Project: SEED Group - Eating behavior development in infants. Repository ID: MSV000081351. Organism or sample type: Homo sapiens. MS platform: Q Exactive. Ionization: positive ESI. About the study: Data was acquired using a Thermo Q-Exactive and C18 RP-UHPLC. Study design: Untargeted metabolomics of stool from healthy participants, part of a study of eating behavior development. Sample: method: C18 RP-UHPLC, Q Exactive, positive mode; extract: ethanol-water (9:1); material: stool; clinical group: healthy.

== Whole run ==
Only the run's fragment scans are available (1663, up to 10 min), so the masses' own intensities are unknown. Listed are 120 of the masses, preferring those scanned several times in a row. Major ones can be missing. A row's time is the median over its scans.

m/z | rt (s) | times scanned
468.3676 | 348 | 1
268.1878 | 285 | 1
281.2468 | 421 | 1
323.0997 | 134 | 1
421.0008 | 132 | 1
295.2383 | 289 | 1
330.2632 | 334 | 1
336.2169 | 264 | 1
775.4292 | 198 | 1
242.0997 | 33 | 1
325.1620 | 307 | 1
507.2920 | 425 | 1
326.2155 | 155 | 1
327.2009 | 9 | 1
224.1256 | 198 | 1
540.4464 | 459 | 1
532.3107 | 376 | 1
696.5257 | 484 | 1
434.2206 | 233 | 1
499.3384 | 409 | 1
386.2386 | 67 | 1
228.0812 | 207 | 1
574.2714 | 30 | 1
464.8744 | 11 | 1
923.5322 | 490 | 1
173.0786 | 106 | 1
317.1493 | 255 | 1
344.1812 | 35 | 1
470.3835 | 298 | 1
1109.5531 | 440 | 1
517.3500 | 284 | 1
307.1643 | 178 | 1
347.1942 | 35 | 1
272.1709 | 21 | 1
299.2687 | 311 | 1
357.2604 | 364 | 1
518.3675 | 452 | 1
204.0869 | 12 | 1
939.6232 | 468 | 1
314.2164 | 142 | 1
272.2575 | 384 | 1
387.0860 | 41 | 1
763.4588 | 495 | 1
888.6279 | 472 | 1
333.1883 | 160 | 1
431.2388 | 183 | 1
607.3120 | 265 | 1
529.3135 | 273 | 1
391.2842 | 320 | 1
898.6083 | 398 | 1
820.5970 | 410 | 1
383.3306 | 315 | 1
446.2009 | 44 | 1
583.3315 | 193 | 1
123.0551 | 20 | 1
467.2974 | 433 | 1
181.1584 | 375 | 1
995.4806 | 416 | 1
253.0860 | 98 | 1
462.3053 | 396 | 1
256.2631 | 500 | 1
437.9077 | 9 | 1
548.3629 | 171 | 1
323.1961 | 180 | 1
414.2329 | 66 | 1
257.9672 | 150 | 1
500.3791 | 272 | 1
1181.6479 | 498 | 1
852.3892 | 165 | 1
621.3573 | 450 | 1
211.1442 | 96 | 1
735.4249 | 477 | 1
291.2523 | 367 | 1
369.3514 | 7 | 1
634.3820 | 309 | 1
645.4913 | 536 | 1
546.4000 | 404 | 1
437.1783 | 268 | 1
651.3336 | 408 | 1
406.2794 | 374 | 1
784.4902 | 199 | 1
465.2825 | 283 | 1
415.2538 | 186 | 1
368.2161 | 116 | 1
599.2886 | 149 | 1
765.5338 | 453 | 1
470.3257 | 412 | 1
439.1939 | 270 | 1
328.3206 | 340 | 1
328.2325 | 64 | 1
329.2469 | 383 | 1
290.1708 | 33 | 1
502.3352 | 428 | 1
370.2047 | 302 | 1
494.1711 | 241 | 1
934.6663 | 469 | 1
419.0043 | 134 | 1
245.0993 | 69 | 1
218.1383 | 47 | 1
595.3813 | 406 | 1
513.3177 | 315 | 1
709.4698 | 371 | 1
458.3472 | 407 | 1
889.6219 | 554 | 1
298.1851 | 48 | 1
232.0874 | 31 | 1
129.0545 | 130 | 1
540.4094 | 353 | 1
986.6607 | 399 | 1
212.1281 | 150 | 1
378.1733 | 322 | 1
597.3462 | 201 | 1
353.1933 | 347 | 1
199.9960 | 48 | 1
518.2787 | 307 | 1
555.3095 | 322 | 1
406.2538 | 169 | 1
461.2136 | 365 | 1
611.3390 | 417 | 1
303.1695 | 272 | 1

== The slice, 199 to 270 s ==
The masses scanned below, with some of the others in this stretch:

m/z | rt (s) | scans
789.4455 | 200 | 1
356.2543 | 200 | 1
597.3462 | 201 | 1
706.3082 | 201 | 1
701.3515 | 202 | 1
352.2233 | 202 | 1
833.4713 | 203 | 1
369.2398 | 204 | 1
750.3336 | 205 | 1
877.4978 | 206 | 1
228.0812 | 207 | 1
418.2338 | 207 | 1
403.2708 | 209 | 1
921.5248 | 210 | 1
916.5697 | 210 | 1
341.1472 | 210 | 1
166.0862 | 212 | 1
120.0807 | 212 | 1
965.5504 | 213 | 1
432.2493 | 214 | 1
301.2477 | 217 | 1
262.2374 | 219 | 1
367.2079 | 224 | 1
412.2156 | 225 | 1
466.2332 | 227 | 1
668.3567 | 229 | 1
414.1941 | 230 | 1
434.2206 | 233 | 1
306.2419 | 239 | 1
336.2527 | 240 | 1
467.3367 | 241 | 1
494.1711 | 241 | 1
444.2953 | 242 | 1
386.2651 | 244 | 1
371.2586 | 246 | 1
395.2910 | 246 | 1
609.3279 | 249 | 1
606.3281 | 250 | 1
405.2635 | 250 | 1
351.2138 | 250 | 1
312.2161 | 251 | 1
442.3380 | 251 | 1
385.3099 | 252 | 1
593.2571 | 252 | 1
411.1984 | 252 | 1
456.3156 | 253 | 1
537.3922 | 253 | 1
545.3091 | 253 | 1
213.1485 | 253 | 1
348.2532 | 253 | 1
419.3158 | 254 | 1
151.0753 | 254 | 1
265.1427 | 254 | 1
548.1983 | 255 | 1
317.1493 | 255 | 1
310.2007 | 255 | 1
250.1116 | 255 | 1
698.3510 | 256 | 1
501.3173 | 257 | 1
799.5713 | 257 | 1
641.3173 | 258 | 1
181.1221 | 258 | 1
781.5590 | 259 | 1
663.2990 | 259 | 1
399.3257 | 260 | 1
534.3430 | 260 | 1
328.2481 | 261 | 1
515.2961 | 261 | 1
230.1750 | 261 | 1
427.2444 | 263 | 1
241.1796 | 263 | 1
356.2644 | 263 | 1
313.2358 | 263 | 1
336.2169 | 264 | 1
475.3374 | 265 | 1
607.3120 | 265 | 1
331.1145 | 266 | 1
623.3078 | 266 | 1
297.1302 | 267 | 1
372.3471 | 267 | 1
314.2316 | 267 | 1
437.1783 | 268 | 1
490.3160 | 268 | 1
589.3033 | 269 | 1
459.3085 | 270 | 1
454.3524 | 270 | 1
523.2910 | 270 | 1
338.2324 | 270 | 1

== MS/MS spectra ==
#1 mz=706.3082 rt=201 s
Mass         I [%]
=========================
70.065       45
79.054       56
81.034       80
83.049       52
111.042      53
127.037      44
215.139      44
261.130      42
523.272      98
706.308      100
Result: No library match. No confident formula. Small ions: 83.049 C5H7O+, 81.034 C5H5O+, 79.054 C6H7+, 70.065 C4H8N+.

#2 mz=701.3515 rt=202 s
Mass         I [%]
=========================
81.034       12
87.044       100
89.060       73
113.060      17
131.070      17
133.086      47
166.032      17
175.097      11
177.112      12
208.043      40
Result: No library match. No confident formula. Small ions: 131.070 C6H11O3+, 113.060 C6H9O2+, 89.060 C4H9O2+, 87.044 C4H7O2+, 81.034 C5H5O+.

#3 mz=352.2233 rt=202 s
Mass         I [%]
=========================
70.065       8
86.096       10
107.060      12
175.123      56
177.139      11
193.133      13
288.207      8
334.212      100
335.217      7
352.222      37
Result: Likely formula C18H29N3O4 ([M+H]+, ion C18H30N3O4+). Estimated probability 0.87. Class: Carboxylic acids and derivatives.
Assigned peaks:
- 70.065 C4H8N+
- 86.096 C5H12N+
- 107.060 C6H7N2+
- 175.123 C11H15N2+ (loss of C7H15NO4)
- 177.139 C11H17N2+ (loss of C7H13NO4)
- 193.133 C11H17N2O+ (loss of C7H13NO3)
- 288.207 C17H26N3O+ (loss of CH2O2 + H2O)
- 334.212 C18H28N3O3+ (loss of H2O)
- 352.222 precursor

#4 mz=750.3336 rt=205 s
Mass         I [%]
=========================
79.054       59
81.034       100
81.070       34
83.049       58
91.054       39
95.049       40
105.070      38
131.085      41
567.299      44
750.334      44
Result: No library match. No confident formula. Small ions: 131.085 C10H11+, 105.070 C8H9+, 95.049 C6H7O+, 91.054 C7H7+, 83.049 C5H7O+, 81.070 C6H9+, 81.034 C5H5O+, 79.054 C6H7+.

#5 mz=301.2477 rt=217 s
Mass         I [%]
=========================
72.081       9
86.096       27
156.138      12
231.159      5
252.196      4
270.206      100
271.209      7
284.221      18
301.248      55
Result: Likely formula C16H32N2O3 ([M+H]+, ion C16H33N2O3+). Estimated probability 0.91.
Assigned peaks:
- 72.081 C4H10N+
- 86.096 C5H12N+
- 156.138 C9H18NO+ (loss of C7H15NO2)
- 252.196 C15H26NO2+
- 270.206 C15H28NO3+ (loss of CH5N)
- 284.221 C16H30NO3+ (loss of NH3)
- 301.248 precursor
Ranked candidates for C16H32N2O3 [M+H]+:
- NCCCCNC(=O)CCCCCCCCCCC(=O)O (in silico): 0.06
- CNCCCNC(=O)CCCCCCCCCCC(=O)O (in silico): 0.05
- not listed: 0.89

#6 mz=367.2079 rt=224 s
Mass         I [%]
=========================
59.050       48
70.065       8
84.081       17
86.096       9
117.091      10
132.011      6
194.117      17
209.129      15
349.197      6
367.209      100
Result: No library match. No confident formula. Precursor loses H2O to 349.197. Small ions: 117.091 C6H13O2+, 86.096 C5H12N+, 84.081 C5H10N+, 70.065 C4H8N+, 59.050 C3H7O+.

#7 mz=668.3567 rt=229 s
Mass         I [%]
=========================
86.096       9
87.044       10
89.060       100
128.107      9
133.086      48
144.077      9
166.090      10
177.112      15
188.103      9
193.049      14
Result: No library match. No confident formula. Small ions: 144.077 C5H10N3O2+, 128.107 C7H14NO+, 89.060 C4H9O2+, 87.044 C4H7O2+, 86.096 C5H12N+.

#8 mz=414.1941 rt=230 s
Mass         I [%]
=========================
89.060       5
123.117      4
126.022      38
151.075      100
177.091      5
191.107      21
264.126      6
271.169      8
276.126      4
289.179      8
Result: Likely formula C20H31NO6S ([M+H]+, ion C20H32NO6S+). Estimated probability 0.94.
Assigned peaks:
- 89.060 C4H9O2+
- 123.117 C9H15+
- 126.022 C2H8NO3S+
- 151.075 C9H11O2+
- 177.091 C11H13O2+
- 191.107 C12H15O2+
- 264.126 C11H22NO4S+ (loss of C9H10O2)
- 271.169 C18H23O2+
- 276.126 C12H22NO4S+ (loss of C8H10O2)
- 289.179 C18H25O3+ (loss of C2H7NO3S)
Ranked candidates for C20H31NO6S [M+H]+:
- Cc1c(O)cc2c(c1C)OC(C)(CCCC(C)C(=O)NCCS(=O)(=O)O)CC2 (in silico): 0.23
- not listed: 0.77

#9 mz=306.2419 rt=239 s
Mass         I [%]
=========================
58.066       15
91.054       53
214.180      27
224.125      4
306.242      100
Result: Likely formula C19H32NO2 ([M]+, ion C19H32NO2+). Estimated probability 0.98.
Assigned peaks:
- 58.066 C3H8N+
- 91.054 C7H7+
- 214.180 C12H24NO2+ (loss of C7H8)
- 306.242 precursor
Ranked candidates for C19H32NO2 [M]+:
- C[N+](C)(CCCCCCCCCC(=O)O)Cc1ccccc1 (in silico): 0.21
- not listed: 0.79

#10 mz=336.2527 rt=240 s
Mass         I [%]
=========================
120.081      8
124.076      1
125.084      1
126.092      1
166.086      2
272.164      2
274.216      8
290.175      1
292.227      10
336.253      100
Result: Composition C20H34NO3+; not identified further. Estimated probability 0.99.
Assigned peaks:
- 120.081 C8H10N+
- 124.076 C7H10NO+
- 126.092 C7H12NO+
- 166.086 C9H12NO2+ (loss of C11H22O)
- 274.216 C18H28NO+ (loss of C2H6O2)
- 292.227 C18H30NO2+ (loss of C2H4O)
- 336.253 precursor

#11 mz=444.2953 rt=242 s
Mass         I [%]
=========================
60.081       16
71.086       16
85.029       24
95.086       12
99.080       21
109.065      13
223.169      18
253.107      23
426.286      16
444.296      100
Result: Likely formula C23H41NO7 ([M+H]+, ion C23H42NO7+). Estimated probability 0.81.
Assigned peaks:
- 60.081 C3H10N+
- 71.086 C5H11+
- 85.029 C4H5O2+
- 95.086 C7H11+
- 99.080 C6H11O+
- 109.065 C7H9O+
- 223.169 C14H23O2+
- 426.286 C23H40NO6+ (loss of H2O)
- 444.296 precursor

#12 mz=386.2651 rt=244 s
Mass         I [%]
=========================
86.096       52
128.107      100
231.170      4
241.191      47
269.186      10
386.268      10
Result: Likely formula C19H35N3O5 ([M+H]+, ion C19H36N3O5+). Estimated probability 0.74.
Assigned peaks:
- 86.096 C5H12N+
- 128.107 C7H14NO+
- 231.170 C11H23N2O3+ (loss of C8H13NO2)
- 241.191 C13H25N2O2+ (loss of C6H11NO3)
- 269.186 C14H25N2O3+ (loss of C5H11NO2)
- 386.268 precursor

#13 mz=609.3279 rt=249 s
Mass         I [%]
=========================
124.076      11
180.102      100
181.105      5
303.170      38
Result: Tentative composition C33H45N4O7+. Estimated probability 0.87. Class: Tetrapyrroles and derivatives.
Assigned peaks:
- 124.076 C7H10NO+
- 180.102 C10H14NO2+
- 303.170 C17H23N2O3+

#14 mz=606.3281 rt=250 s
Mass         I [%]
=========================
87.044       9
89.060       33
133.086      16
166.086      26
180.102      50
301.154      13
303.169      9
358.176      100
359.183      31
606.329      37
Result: Tentative composition C33H44N5O6+. Another ion of the same compound would help confirm this. Estimated probability 0.67.
Assigned peaks:
- 87.044 C4H7O2+
- 166.086 C9H12NO2+
- 180.102 C10H14NO2+
- 301.154 C17H21N2O3+
- 303.169 C17H23N2O3+
- 358.176 C19H24N3O4+
- 359.183 C19H25N3O4+•
- 606.329 precursor

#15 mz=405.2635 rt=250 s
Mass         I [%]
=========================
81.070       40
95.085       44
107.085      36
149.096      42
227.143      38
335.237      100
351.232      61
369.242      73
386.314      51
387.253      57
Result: Composition C24H37O5+; not identified further. Estimated probability 0.98.
Assigned peaks:
- 81.070 C6H9+
- 95.085 C7H11+
- 107.085 C8H11+
- 149.096 C10H13O+
- 227.143 C16H19O+ (loss of C8H18O4)
- 351.232 C24H31O2+ (loss of 3 H2O)
- 369.242 C24H33O3+ (loss of 2 H2O)
- 387.253 C24H35O4+ (loss of H2O)
Ranked candidates:
- 12alpha-hydroxy-3,7-diketocholanic acid, CC(CCC(=O)O)C1CCC2C3C(=O)CC4CC(=O)CCC4(C)C3CC(O)C12C as [M+H]+: 0.05
- 2beta,3beta-Dihydroxy-6-oxo-5alpha-chol-7-en-24-oic acid, CC(CCC(=O)O)C1CCC2C3=CC(=O)C4CC(O)C(O)CC4(C)C3CCC21C as [M+H]+: 0.04
- 6,7-diketolithocholic acid, CC(CCC(=O)O)C1CCC2C3C(=O)C(=O)C4CC(O)CCC4(C)C3CCC12C as [M+H]+: 0.04
- 3alpha-Hydroxy-1,7-dioxo-5beta-cholan-24-oic Acid, CC(CCC(=O)O)C1CCC2C3C(=O)CC4CC(O)CC(=O)C4(C)C3CCC12C as [M+H]+: 0.03
- CC(CCC(=O)O)C1CCC2C3C(O)CC4CC(O)CCC4(C)C3C(=O)C(O)C12C as [M+H-H2O]+: 0.03
- not listed: 0.81

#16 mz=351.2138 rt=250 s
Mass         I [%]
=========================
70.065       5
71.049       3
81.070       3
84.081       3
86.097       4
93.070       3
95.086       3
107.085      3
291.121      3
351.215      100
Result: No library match. No confident formula. Small ions: 107.085 C8H11+, 95.086 C7H11+, 93.070 C7H9+, 86.097 C5H12N+, 84.081 C5H10N+, 81.070 C6H9+, 71.049 C4H7O+, 70.065 C4H8N+.

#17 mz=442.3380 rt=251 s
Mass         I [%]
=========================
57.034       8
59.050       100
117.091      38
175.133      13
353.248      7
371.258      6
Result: [M+NH4]+ of C21H44O8, probably PPG (7), CC(O)COC(C)COC(C)COC(C)COC(C)COC(C)COC(C)CO. Estimated probability 0.86. Class: Organooxygen compounds.
Assigned peaks:
- 57.034 C3H5O+
- 59.050 C3H7O+
- 117.091 C6H13O2+
- 175.133 C9H19O3+
Ranked candidates for C21H44O8 [M+NH4]+:
- PPG (7), CC(O)COC(C)COC(C)COC(C)COC(C)COC(C)COC(C)CO: 0.86
- CC(O)COCC(C)OCC(C)OCC(C)OCC(C)OCC(C)OCC(C)O: 0.03
- not listed: 0.11

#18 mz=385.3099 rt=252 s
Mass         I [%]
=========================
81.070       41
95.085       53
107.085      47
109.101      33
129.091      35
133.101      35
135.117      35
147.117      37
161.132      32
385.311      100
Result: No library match. No confident formula. Small ions: 161.132 C12H17+, 147.117 C11H15+, 135.117 C10H15+, 129.091 C7H13O2+, 109.101 C8H13+, 107.085 C8H11+, 95.085 C7H11+, 81.070 C6H9+.

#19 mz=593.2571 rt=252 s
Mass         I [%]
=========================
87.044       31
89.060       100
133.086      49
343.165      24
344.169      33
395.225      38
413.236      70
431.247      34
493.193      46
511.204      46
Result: Tentative composition C25H46KO13+. Another ion of the same compound would help confirm this. Estimated probability 0.59.
Assigned peaks:
- 87.044 C4H7O2+
- 89.060 C4H9O2+
- 413.236 C18H37O10+ (loss of C7H9KO3)
- 431.247 C18H39O11+ (loss of C7H7KO2)

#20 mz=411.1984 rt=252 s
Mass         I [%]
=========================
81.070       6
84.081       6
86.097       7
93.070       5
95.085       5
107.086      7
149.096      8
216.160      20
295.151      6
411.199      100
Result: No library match. Tentative formulas, best first: C17H35N2O5S2+ 0.23. Small ions: 149.096 C10H13O+, 107.086 C8H11+, 95.085 C7H11+, 93.070 C7H9+, 86.097 C5H12N+, 84.081 C5H10N+, 81.070 C6H9+.

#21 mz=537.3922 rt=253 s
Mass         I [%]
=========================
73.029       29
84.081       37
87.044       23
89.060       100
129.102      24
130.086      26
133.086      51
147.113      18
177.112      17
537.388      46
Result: Tentative composition C30H53N2O6+. A better scan would help confirm this. Estimated probability 0.63.
Assigned peaks:
- 73.029 C3H5O2+
- 84.081 C5H10N+
- 87.044 C4H7O2+
- 129.102 C6H13N2O+
- 130.086 C6H12NO2+
- 147.113 C6H15N2O2+
- 537.388 precursor

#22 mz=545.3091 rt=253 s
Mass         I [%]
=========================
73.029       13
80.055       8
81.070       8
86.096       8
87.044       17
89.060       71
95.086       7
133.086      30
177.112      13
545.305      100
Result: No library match. No confident formula. Small ions: 95.086 C7H11+, 89.060 C4H9O2+, 87.044 C4H7O2+, 86.096 C5H12N+, 81.070 C6H9+, 73.029 C3H5O2+.

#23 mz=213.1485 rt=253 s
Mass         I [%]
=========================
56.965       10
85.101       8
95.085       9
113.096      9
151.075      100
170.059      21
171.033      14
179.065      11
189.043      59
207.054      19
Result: Composition C12H21O3+; not identified further. Much of the strong signal is not assigned to this ion.

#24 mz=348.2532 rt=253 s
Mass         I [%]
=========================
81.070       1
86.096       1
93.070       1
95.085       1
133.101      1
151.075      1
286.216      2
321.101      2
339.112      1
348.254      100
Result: Tentative composition C21H34NO3+. Estimated probability 0.60.
Assigned peaks:
- 81.070 C6H9+
- 86.096 C5H12N+
- 93.070 C7H9+
- 95.085 C7H11+
- 151.075 C9H11O2+ (loss of C12H23NO)
- 286.216 C19H28NO+ (loss of C2H6O2)
- 348.254 precursor

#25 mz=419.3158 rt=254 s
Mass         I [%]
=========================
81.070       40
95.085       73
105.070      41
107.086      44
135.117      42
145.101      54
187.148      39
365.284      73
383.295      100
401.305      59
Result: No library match. No confident formula. Precursor loses H2O to 401.305, 2 H2O to 383.295, 3 H2O to 365.284. Small ions: 145.101 C11H13+, 135.117 C10H15+, 107.086 C8H11+, 105.070 C8H9+, 95.085 C7H11+, 81.070 C6H9+.

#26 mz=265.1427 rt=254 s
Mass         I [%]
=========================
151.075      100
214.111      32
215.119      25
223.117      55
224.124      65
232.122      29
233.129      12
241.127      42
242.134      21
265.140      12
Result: Likely formula C15H20O4 ([M+H]+, ion C15H21O4+). Much of the strong signal is not assigned to this ion.

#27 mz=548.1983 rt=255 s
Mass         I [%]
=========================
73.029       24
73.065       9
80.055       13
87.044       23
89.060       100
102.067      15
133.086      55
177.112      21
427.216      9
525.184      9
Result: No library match. No confident formula. Small ions: 89.060 C4H9O2+, 87.044 C4H7O2+, 73.065 C4H9O+, 73.029 C3H5O2+.

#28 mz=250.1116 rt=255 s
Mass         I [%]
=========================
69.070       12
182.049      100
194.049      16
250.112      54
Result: Tentatively N-(3-methylbut-2-enyl)-2-methylsulfanyl-7H-purin-6-amine, CSc1nc(NCC=C(C)C)c2[nH]cnc2n1 (C11H15N5S, [M+H]+). Estimated probability 0.62.
Assigned peaks:
- 69.070 C5H9+ (loss of C6H7N5S)
- 182.049 C6H8N5S+ (loss of C5H8)
- 194.049 C7H8N5S+ (loss of C4H8)
- 250.112 precursor
Ranked candidates for C11H15N5S [M+H]+:
- N-(3-methylbut-2-enyl)-2-methylsulfanyl-7H-purin-6-amine, CSc1nc(NCC=C(C)C)c2[nH]cnc2n1: 0.62
- not listed: 0.38

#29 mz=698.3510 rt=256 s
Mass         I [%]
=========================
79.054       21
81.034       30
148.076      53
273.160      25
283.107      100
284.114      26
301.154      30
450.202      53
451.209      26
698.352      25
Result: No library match. No confident formula. Small ions: 81.034 C5H5O+, 79.054 C6H7+.

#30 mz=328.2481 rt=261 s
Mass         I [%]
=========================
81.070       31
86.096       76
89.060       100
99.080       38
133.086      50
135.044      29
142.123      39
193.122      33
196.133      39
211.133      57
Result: Composition C18H34NO4+; not identified further. A better scan would help confirm this. Estimated probability 0.95.
Assigned peaks:
- 81.070 C6H9+
- 86.096 C5H12N+
- 99.080 C6H11O+
- 135.044 C8H7O2+
- 142.123 C8H16NO+ (loss of C10H18O3)
- 196.133 C11H18NO2+ (loss of C7H16O2)
- 211.133 C12H19O3+ (loss of C6H15NO)

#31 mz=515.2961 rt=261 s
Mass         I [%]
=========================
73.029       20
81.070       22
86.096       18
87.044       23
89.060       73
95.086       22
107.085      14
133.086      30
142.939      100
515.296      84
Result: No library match. No confident formula. Small ions: 107.085 C8H11+, 95.086 C7H11+, 89.060 C4H9O2+, 87.044 C4H7O2+, 86.096 C5H12N+, 81.070 C6H9+, 73.029 C3H5O2+.

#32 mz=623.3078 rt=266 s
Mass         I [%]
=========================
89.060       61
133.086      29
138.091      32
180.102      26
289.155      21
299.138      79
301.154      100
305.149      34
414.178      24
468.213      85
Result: Likely formula C33H42N4O8 ([M+H]+, ion C33H43N4O8+). Estimated probability 0.93.
Assigned peaks:
- 138.091 C8H12NO+
- 180.102 C10H14NO2+
- 289.155 C16H21N2O3+
- 299.138 C17H19N2O3+
- 301.154 C17H21N2O3+
- 305.149 C16H21N2O4+
- 414.178 C22H26N2O6+•
- 468.213 C25H30N3O6+ (loss of C8H13NO2)

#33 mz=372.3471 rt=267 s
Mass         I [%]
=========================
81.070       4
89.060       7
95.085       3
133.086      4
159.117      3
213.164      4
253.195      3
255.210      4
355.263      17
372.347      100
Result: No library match. No confident formula. Small ions: 159.117 C12H15+, 95.085 C7H11+, 89.060 C4H9O2+, 81.070 C6H9+.

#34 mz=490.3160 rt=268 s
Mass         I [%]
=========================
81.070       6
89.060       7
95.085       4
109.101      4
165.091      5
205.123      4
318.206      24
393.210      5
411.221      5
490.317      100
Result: Composition C28H44NO6+; not identified further. Estimated probability 0.99.
Assigned peaks:
- 81.070 C6H9+
- 95.085 C7H11+
- 109.101 C8H13+
- 165.091 C10H13O2+
- 205.123 C13H17O2+
- 318.206 C19H28NO3+ (loss of C9H16O3)
- 490.317 precursor

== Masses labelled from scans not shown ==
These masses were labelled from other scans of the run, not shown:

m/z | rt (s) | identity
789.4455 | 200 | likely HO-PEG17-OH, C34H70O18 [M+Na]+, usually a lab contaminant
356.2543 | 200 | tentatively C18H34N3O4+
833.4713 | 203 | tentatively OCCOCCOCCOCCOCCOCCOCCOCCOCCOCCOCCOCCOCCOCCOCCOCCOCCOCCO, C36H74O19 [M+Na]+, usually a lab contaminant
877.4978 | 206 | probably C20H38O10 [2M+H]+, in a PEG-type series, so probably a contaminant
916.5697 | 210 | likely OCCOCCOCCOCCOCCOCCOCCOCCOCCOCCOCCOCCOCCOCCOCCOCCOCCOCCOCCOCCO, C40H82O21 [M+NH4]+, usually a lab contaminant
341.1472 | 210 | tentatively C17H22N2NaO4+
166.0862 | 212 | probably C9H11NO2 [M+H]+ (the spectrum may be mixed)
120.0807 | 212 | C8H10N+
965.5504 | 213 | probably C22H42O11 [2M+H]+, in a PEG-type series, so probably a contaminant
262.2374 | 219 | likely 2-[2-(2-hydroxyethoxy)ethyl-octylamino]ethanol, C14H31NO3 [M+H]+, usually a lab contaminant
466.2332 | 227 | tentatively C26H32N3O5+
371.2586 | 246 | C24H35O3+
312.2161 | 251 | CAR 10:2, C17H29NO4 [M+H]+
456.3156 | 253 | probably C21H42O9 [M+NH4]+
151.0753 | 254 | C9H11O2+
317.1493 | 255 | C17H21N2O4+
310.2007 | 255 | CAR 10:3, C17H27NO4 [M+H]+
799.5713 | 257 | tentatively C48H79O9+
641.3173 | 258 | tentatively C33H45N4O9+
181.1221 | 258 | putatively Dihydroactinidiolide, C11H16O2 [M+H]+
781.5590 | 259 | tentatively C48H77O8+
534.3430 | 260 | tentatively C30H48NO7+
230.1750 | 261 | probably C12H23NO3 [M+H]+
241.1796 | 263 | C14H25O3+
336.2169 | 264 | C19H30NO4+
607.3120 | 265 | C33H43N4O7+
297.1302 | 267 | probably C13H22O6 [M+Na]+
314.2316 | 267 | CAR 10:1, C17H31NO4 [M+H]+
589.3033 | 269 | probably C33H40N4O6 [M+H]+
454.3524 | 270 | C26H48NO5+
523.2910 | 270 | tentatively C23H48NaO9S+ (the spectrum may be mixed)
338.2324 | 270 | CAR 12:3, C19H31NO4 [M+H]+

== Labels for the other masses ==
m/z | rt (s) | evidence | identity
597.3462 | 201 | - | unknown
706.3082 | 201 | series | probably an ethoxylated polymer, in a series 44.026 Da apart in neutral mass
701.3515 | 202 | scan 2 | unknown
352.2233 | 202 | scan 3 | probably C18H29N3O4 [M+H]+
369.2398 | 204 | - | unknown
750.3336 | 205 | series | probably an ethoxylated polymer, in a series 44.026 Da apart in neutral mass
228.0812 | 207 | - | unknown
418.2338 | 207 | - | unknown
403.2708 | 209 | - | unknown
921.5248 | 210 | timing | probably [M+Na]+ of the molecule that gives 916.5697 (C40H82O21), usually a lab contaminant
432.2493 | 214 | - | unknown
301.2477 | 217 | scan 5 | probably C16H32N2O3 [M+H]+
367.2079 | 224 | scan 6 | unknown
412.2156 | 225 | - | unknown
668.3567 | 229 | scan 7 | unknown
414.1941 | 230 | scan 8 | probably C20H31NO6S [M+H]+
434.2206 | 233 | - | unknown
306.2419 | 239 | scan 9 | probably C19H32NO2 [M]+
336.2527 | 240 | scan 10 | C20H34NO3+
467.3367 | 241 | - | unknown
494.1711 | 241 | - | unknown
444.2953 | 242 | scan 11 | probably C23H41NO7 [M+H]+
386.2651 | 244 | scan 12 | probably C19H35N3O5 [M+H]+
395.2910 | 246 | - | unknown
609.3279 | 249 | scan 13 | tentatively C33H45N4O7+
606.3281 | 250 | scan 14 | tentatively C33H44N5O6+
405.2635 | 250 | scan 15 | C24H37O5+
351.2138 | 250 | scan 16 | unknown
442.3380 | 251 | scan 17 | likely PPG (7), C21H44O8 [M+NH4]+, usually a lab contaminant
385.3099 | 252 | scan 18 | unknown
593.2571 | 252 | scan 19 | tentatively C25H46KO13+
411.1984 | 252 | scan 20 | unknown
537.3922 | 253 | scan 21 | tentatively C30H53N2O6+
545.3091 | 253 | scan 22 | unknown
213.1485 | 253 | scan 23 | probably C12H21O3+ (the spectrum may be mixed)
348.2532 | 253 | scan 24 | tentatively C21H34NO3+
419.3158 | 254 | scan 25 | unknown
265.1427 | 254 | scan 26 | probably C15H20O4 [M+H]+ (the spectrum may be mixed)
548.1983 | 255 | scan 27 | unknown
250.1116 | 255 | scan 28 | tentatively N-(3-methylbut-2-enyl)-2-methylsulfanyl-7H-purin-6-amine, C11H15N5S [M+H]+
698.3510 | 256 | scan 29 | unknown
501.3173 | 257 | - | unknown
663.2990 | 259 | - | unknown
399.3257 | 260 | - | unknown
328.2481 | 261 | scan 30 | probably C18H34NO4+
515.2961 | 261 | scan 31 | unknown
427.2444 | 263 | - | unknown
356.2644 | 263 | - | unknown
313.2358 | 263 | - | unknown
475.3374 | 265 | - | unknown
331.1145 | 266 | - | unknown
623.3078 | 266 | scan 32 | probably C33H42N4O8 [M+H]+
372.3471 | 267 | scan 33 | unknown
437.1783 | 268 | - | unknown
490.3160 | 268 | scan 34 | C28H44NO6+
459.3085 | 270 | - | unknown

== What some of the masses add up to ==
- At 210 s, 2 masses probably come from one molecule, likely OCCOCCOCCOCCOCCOCCOCCOCCOCCOCCOCCOCCOCCOCCOCCOCCOCCOCCOCCOCCO (C40H82O21), usually a lab contaminant: 916.5697 [M+NH4]+ and 921.5248 [M+Na]+.